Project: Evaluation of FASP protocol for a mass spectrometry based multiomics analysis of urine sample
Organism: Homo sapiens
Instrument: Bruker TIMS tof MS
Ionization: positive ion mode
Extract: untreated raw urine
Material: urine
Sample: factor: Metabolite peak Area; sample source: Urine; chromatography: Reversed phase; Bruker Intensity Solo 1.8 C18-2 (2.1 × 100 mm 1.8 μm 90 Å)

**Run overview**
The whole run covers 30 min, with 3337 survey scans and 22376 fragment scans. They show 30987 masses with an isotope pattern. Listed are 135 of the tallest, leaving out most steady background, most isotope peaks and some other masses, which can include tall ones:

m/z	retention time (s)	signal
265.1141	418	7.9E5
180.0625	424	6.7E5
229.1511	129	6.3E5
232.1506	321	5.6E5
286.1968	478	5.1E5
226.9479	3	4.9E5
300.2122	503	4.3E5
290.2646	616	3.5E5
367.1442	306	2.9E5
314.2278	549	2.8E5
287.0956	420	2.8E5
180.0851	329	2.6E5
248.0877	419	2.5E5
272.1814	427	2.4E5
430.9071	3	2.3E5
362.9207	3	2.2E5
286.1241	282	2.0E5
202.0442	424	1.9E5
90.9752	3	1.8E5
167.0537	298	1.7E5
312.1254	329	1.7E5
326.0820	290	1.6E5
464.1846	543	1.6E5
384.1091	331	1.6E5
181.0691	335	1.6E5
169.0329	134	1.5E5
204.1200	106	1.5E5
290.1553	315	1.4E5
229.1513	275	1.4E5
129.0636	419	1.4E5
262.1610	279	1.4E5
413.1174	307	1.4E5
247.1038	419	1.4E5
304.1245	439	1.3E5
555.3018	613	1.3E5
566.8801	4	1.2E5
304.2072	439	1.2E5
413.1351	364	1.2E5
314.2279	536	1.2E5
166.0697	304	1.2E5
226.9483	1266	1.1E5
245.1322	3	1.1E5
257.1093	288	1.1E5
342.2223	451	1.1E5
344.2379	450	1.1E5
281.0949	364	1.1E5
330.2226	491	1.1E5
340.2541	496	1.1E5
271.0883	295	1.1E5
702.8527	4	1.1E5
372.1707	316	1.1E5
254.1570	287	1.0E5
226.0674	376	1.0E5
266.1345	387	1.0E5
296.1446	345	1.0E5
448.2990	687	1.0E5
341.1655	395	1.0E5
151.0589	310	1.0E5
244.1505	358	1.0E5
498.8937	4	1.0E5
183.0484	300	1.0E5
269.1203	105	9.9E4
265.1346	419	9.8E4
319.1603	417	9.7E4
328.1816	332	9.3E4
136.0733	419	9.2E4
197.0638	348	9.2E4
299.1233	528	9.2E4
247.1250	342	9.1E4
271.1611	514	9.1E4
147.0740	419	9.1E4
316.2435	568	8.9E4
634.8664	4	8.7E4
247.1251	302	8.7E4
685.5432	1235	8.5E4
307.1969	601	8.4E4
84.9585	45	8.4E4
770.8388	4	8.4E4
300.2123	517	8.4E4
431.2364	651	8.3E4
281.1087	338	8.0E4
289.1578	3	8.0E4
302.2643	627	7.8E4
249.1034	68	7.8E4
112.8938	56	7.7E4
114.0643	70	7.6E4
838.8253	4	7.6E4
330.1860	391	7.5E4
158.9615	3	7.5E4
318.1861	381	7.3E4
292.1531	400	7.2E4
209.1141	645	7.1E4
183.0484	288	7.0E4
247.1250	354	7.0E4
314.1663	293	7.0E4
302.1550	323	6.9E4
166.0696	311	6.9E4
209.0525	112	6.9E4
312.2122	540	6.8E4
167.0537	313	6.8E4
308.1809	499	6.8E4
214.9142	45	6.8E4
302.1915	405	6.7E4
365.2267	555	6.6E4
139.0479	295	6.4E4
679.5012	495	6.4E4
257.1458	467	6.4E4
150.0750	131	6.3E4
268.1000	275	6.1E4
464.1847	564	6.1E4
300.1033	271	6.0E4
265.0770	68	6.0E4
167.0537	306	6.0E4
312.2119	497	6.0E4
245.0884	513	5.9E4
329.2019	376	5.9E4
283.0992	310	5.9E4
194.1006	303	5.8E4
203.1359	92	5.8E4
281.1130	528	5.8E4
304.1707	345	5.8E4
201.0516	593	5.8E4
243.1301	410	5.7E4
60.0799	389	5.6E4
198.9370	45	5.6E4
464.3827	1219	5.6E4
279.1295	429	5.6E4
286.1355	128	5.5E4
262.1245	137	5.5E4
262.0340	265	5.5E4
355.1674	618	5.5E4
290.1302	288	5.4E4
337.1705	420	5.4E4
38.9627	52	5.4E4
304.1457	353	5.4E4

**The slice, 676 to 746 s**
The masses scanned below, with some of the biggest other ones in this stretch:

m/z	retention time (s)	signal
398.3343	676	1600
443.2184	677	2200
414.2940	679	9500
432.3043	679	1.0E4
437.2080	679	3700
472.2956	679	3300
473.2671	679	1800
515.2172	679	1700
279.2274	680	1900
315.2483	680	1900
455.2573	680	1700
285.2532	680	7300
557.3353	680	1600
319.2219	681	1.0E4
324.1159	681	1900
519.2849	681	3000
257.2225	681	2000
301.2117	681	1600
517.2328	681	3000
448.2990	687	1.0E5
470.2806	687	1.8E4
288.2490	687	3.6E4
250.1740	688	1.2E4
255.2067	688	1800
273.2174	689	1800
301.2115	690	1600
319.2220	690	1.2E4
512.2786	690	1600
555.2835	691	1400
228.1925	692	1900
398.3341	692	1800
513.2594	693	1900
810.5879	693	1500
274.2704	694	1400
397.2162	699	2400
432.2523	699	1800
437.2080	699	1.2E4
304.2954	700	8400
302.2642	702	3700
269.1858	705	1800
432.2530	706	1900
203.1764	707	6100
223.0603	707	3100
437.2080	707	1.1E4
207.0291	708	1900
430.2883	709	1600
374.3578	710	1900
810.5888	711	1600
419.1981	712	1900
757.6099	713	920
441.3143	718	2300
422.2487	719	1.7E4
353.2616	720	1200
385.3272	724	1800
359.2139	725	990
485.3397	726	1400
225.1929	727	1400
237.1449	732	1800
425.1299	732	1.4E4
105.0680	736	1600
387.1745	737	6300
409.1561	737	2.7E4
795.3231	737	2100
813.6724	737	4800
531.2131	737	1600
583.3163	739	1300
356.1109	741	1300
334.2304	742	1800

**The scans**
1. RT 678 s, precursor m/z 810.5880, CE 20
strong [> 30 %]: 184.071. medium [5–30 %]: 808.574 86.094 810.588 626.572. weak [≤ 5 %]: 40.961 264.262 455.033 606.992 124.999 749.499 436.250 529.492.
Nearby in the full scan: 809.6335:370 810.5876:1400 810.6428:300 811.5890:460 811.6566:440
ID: Likely formula C46H84NO8P ([M+H]+, ion C46H85NO8P+).
Assigned peaks:
  86.094 = C5H12N+
  184.071 = C5H15NO4P+
  810.588 = C46H85NO8P+ (precursor)

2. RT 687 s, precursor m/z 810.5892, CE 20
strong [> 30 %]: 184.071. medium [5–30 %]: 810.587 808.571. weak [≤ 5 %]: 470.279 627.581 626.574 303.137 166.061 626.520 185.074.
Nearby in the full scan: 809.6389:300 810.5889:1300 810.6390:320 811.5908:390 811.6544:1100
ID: Likely formula C46H84NO8P ([M+H]+, ion C46H85NO8P+).
Assigned peaks:
  184.071 = C5H15NO4P+
  627.581 = C39H80O3P+
  810.587 = C46H85NO8P+ (precursor)

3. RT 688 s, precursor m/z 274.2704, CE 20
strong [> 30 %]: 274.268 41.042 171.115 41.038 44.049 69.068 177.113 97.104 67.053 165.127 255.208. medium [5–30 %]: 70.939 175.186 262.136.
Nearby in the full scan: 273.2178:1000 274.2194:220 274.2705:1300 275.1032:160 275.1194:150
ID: Low-mass fragments fit 69.068 C5H9+, 44.049 C2H6N+, 41.038 C3H5+. Formula: undetermined. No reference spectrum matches.

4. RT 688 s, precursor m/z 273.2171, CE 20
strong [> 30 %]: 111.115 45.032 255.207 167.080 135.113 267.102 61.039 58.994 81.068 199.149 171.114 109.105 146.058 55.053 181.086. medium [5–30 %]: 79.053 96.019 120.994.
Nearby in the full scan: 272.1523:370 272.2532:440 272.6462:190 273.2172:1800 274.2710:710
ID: Ion formula probably C19H29O+. This scan alone may not settle the call. Some main peaks are unassigned, so the spectrum may be mixed.

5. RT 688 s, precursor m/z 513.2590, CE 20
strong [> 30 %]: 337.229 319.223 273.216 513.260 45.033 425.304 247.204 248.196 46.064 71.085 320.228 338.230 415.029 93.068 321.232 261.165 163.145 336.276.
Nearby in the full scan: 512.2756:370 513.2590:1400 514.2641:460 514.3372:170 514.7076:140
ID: Losses from the precursor: C6H8O6 to 337.229. Low-mass fragments fit 71.085 C5H11+, 46.064 C2H8N+, 45.033 C2H5O+. Formula: undetermined. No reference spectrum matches.

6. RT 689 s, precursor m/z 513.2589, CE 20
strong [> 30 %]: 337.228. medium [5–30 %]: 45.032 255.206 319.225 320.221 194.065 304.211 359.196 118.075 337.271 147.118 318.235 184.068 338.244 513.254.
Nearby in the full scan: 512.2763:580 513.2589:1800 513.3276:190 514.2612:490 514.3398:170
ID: Losses from the precursor: C6H8O6 to 337.228. Low-mass fragments fit 45.032 C2H5O+. Formula: undetermined. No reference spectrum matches.

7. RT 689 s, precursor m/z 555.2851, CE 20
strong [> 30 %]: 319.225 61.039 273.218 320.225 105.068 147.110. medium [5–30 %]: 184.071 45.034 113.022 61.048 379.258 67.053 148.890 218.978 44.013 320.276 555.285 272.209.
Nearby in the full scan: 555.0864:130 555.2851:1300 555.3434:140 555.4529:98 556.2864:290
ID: Losses from the precursor: C6H8O6 to 379.258. Low-mass fragments fit 147.110 C6H15N2O2+, 45.034 C2H5O+. Formula: undetermined. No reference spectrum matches.

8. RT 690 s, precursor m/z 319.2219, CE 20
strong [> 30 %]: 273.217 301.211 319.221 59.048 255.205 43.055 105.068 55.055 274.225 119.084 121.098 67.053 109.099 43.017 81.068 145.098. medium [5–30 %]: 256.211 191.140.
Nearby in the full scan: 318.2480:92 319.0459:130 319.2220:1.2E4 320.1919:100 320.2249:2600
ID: The ion is C20H31O3+. This scan alone may not settle the call.
Assigned peaks:
  43.017 = C2H3O+
  43.055 = C3H7+
  55.055 = C4H7+
  59.048 = C3H7O+
  67.053 = C5H7+
  81.068 = C6H9+
  105.068 = C8H9+
  109.099 = C8H13+
  119.084 = C9H11+
  191.140 = C13H19O+
  273.217 = C19H29O+ (loss of CH2O2)
  301.211 = C20H29O2+ (loss of H2O)
Ranked candidates for C20H30O3 [M+H]+:
  Steviol, C=C1CC23CCC4C(C)(C(=O)O)CCCC4(C)C2CCC1(O)C3 (0.21)
  Isosteviol, CC12CCC3C(CCC4C(C)(C(=O)O)CCCC34C)(CC1=O)C2 (0.12)
  none of these (0.67)

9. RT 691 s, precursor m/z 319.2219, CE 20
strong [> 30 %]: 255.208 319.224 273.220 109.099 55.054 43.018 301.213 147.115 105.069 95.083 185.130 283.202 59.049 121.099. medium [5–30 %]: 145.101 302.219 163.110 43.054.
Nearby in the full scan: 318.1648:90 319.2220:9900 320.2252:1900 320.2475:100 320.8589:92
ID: Ion formula probably C20H31O3+.
Assigned peaks:
  43.018 = C2H3O+
  43.054 = C3H7+
  55.054 = C4H7+
  59.049 = C3H7O+
  95.083 = C7H11+
  105.069 = C8H9+
  109.099 = C8H13+
  121.099 = C9H13+
  145.101 = C11H13+
  147.115 = C11H15+
  163.110 = C11H15O+
  185.130 = C14H17+
  255.208 = C19H27+ (loss of CH2O2 + H2O)
  273.220 = C19H29O+ (loss of CH2O2)
  283.202 = C20H27O+ (loss of 2 H2O)
  301.213 = C20H29O2+ (loss of H2O)
  319.224 = C20H31O3+ (precursor)
Ranked candidates for C20H30O3 [M+H]+:
  Isosteviol, CC12CCC3C(CCC4C(C)(C(=O)O)CCCC34C)(CC1=O)C2 (0.10)
  none of these (0.90)

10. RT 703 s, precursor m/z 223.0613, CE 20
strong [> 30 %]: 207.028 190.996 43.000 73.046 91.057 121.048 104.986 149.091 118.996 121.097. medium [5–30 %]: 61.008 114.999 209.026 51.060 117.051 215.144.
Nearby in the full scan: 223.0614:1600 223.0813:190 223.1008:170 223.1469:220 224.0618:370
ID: Losses from the precursor: C6H10O5 to 61.008, C6H12O6 to 43.000. Formula: undetermined. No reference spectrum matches.

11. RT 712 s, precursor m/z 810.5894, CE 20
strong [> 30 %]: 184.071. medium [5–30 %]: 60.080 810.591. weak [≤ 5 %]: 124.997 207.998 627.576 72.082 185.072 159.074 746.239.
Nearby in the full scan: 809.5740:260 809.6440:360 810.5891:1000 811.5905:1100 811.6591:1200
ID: Likely formula C46H84NO8P ([M+H]+, ion C46H85NO8P+).
Assigned peaks:
  60.080 = C3H10N+
  184.071 = C5H15NO4P+
  207.998 = C5H7NO6P+
  810.591 = C46H85NO8P+ (precursor)

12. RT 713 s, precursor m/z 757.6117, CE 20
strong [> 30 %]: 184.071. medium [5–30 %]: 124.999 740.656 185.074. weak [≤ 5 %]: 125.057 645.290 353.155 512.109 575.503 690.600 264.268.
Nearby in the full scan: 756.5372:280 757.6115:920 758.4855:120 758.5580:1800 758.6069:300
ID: Likely formula C43H85N2O6P ([M+H]+, ion C43H86N2O6P+). Class: Sphingolipids.
Assigned peaks:
  184.071 = C5H15NO4P+

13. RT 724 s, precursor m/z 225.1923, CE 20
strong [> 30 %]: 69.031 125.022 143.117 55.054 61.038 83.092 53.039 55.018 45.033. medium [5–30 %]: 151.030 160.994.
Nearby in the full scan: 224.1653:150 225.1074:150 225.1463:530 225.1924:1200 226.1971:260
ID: The ion is C13H25N2O+. This scan alone may not settle the call. The spectrum may be mixed.
Assigned peaks:
  45.033 = C2H5O+
  53.039 = C4H5+
  55.018 = C3H3O+
  55.054 = C4H7+
  143.117 = C7H15N2O+ (loss of C6H10)

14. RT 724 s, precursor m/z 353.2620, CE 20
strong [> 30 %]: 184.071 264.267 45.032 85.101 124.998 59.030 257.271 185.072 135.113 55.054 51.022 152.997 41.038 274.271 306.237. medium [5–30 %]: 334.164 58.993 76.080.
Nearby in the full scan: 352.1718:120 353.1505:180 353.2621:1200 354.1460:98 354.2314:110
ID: Low-mass fragments fit 85.101 C6H13+, 55.054 C4H7+, 45.032 C2H5O+, 41.038 C3H5+. Formula: undetermined. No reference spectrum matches.

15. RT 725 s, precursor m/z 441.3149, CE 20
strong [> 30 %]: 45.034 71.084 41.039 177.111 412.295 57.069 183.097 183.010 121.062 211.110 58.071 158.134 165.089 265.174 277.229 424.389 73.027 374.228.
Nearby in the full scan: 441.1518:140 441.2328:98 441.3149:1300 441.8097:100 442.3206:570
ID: Low-mass fragments fit 73.027 C3H5O2+, 71.084 C5H11+, 57.069 C4H9+, 45.034 C2H5O+, 41.039 C3H5+. Formula: undetermined. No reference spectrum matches.

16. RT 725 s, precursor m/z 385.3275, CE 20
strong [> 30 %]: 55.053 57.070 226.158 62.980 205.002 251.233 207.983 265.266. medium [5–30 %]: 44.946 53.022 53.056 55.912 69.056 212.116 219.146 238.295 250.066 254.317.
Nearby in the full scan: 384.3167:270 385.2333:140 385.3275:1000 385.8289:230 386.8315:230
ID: Low-mass fragments fit 57.070 C4H9+, 55.053 C4H7+. Formula candidates: C23H45O4+ 0.27. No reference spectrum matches. The spectrum may be mixed.

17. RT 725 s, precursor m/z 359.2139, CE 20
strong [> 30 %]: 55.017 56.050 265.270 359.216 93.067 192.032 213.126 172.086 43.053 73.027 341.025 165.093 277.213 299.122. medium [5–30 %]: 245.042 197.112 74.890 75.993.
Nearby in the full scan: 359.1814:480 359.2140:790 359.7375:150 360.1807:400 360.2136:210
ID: Low-mass fragments fit 73.027 C3H5O2+, 56.050 C3H6N+, 55.017 C3H3O+, 43.053 C3H7+. Formula: undetermined. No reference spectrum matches. The spectrum may be mixed.

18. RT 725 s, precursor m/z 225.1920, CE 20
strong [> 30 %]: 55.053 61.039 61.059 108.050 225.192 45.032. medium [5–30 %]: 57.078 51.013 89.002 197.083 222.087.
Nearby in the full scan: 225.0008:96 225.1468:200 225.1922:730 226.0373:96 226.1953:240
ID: [M+H]+ of C13H24N2O; best candidate, uncertain: Dicyclohexylurea, O=C(NC1CCCCC1)NC1CCCCC1. This scan alone may not settle the call.
Assigned peaks:
  45.032 = C2H5O+
  55.053 = C4H7+
  225.192 = C13H25N2O+ (precursor)
Ranked candidates for C13H24N2O [M+H]+:
  Dicyclohexylurea, O=C(NC1CCCCC1)NC1CCCCC1 (0.57)
  none of these (0.43)

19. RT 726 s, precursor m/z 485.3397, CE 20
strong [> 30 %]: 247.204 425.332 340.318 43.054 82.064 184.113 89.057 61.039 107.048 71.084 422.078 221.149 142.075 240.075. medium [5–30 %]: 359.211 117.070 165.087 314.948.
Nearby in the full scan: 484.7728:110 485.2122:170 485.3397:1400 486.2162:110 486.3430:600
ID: Ion formula probably C27H49O7+. This scan alone may not settle the call. Some main peaks are unassigned, so the spectrum may be mixed.

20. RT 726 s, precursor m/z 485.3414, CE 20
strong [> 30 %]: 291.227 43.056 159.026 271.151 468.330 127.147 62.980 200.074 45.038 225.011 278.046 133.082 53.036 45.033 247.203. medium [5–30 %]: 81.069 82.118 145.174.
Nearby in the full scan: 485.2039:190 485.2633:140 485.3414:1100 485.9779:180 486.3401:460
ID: Ion formula probably C27H49O7+. This scan alone may not settle the call. Some main peaks are unassigned, so the spectrum may be mixed.

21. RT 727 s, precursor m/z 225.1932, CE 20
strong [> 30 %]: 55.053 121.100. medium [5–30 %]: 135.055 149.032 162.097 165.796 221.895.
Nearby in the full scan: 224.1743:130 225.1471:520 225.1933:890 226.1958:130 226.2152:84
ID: Low-mass fragments fit 55.053 C4H7+. Formula candidates: C13H25N2O+ 0.36. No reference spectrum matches.

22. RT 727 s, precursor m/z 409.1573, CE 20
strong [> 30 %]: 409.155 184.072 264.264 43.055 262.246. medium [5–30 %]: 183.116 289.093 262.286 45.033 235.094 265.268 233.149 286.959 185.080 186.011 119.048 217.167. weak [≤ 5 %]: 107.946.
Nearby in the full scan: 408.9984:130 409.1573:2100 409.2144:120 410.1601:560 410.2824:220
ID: Low-mass fragments fit 45.033 C2H5O+, 43.055 C3H7+. Formula: undetermined. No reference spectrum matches.

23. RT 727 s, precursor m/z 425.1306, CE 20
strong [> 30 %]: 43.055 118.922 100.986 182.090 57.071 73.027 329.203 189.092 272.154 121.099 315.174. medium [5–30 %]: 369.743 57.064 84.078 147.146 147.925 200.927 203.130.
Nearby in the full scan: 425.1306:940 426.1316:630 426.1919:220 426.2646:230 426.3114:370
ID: Low-mass fragments fit 73.027 C3H5O2+, 57.071 C4H9+, 43.055 C3H7+. Formula: undetermined. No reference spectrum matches. The spectrum may be mixed.

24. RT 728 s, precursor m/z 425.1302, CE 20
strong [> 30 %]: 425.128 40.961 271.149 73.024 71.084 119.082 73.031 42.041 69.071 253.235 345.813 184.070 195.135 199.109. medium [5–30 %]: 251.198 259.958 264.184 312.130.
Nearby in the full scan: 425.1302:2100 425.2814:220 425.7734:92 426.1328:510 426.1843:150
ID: Low-mass fragments fit 71.084 C5H11+, 69.071 C5H9+. Formula: undetermined. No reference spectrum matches.

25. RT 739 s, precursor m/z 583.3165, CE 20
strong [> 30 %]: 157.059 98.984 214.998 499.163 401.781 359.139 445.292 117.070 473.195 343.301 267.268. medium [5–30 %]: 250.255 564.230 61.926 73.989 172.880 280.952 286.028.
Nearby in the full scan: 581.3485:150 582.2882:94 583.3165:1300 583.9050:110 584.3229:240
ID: Formula: undetermined. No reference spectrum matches.

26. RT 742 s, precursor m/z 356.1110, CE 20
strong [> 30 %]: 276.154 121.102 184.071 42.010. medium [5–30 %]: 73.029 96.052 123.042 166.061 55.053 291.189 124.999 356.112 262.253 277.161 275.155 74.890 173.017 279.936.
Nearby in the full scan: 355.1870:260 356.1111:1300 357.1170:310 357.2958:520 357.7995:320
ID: Losses from the precursor: SO3 to 276.154. Low-mass fragments fit 121.102 C9H13+, 73.029 C3H5O2+, 55.053 C4H7+. Formula: undetermined. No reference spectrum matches.

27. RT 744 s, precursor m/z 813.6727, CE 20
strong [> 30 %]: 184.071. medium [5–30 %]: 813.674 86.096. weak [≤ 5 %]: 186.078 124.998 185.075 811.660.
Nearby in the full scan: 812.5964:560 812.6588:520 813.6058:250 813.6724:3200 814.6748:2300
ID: [M+H]+ of SM 42:2;O2, C47H93N2O6P.
Assigned peaks:
  86.096 = C5H12N+
  184.071 = C5H15NO4P+
  813.674 = C47H94N2O6P+ (precursor)

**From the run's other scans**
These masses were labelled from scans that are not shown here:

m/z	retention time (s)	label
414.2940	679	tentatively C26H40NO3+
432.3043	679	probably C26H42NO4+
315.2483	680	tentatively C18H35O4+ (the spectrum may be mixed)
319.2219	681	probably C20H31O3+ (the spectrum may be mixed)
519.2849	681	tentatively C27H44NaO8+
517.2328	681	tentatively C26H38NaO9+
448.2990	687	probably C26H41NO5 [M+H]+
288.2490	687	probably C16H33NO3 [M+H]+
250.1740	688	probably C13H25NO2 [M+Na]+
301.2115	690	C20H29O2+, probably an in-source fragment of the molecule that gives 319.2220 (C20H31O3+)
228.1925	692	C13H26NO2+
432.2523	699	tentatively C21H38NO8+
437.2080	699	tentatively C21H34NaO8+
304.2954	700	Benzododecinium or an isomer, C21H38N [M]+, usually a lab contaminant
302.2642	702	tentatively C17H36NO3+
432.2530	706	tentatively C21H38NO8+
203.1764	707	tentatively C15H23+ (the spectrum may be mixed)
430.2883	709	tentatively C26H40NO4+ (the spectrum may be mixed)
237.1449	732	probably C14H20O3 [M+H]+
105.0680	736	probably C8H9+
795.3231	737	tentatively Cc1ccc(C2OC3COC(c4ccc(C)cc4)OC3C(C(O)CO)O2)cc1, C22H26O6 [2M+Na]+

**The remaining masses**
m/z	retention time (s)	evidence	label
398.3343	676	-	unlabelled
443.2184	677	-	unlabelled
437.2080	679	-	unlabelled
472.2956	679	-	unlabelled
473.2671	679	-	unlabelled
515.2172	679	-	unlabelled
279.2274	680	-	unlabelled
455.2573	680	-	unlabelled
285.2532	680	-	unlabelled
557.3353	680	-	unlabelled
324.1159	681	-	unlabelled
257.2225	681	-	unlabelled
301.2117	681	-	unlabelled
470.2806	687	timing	probably [M+Na]+ of the molecule that gives 448.2990 (C26H41NO5)
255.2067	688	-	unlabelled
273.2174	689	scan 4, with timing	C19H29O+, probably an in-source fragment of the molecule that gives 319.2220 (C20H31O3+)
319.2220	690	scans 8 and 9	probably C20H31O3+
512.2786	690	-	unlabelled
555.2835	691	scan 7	unlabelled
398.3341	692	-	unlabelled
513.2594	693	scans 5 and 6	unlabelled
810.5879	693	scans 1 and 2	probably C46H84NO8P [M+H]+
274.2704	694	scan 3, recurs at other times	unlabelled (perhaps background, or a peak's tail)
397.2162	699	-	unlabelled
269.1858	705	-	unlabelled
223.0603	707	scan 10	unlabelled
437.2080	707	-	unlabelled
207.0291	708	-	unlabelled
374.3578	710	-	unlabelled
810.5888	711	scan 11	probably C46H84NO8P [M+H]+
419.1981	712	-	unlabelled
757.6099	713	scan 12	probably C43H85N2O6P [M+H]+
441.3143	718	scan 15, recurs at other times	unlabelled (perhaps background, or a peak's tail)
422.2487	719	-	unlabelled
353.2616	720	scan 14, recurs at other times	unlabelled (perhaps background, or a peak's tail)
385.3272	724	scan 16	unlabelled
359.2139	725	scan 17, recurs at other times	unlabelled (perhaps background, or a peak's tail)
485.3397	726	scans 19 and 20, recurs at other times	tentatively C27H49O7+ (the spectrum may be mixed) (perhaps background, or a peak's tail)
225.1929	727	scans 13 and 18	tentatively Dicyclohexylurea, C13H24N2O [M+H]+, usually a lab contaminant
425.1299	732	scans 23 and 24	unlabelled
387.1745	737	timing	probably [M+H]+ of the molecule that gives 795.3231 (C22H26O6)
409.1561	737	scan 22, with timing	probably [M+Na]+ of the molecule that gives 795.3231 (C22H26O6)
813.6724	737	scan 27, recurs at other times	SM 42:2;O2, C47H93N2O6P [M+H]+ (perhaps background, or a peak's tail)
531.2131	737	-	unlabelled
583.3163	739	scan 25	unlabelled
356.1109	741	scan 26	unlabelled
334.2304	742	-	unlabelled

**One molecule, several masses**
- At 687 s, 2 masses probably come from one molecule, C26H41NO5: 448.2990 [M+H]+ and 470.2806 [M+Na]+.
- At 737 s, 3 masses probably come from one molecule, tentatively Cc1ccc(C2OC3COC(c4ccc(C)cc4)OC3C(C(O)CO)O2)cc1 (C22H26O6): 795.3231 [2M+Na]+, 387.1745 [M+H]+ and 409.1561 [M+Na]+.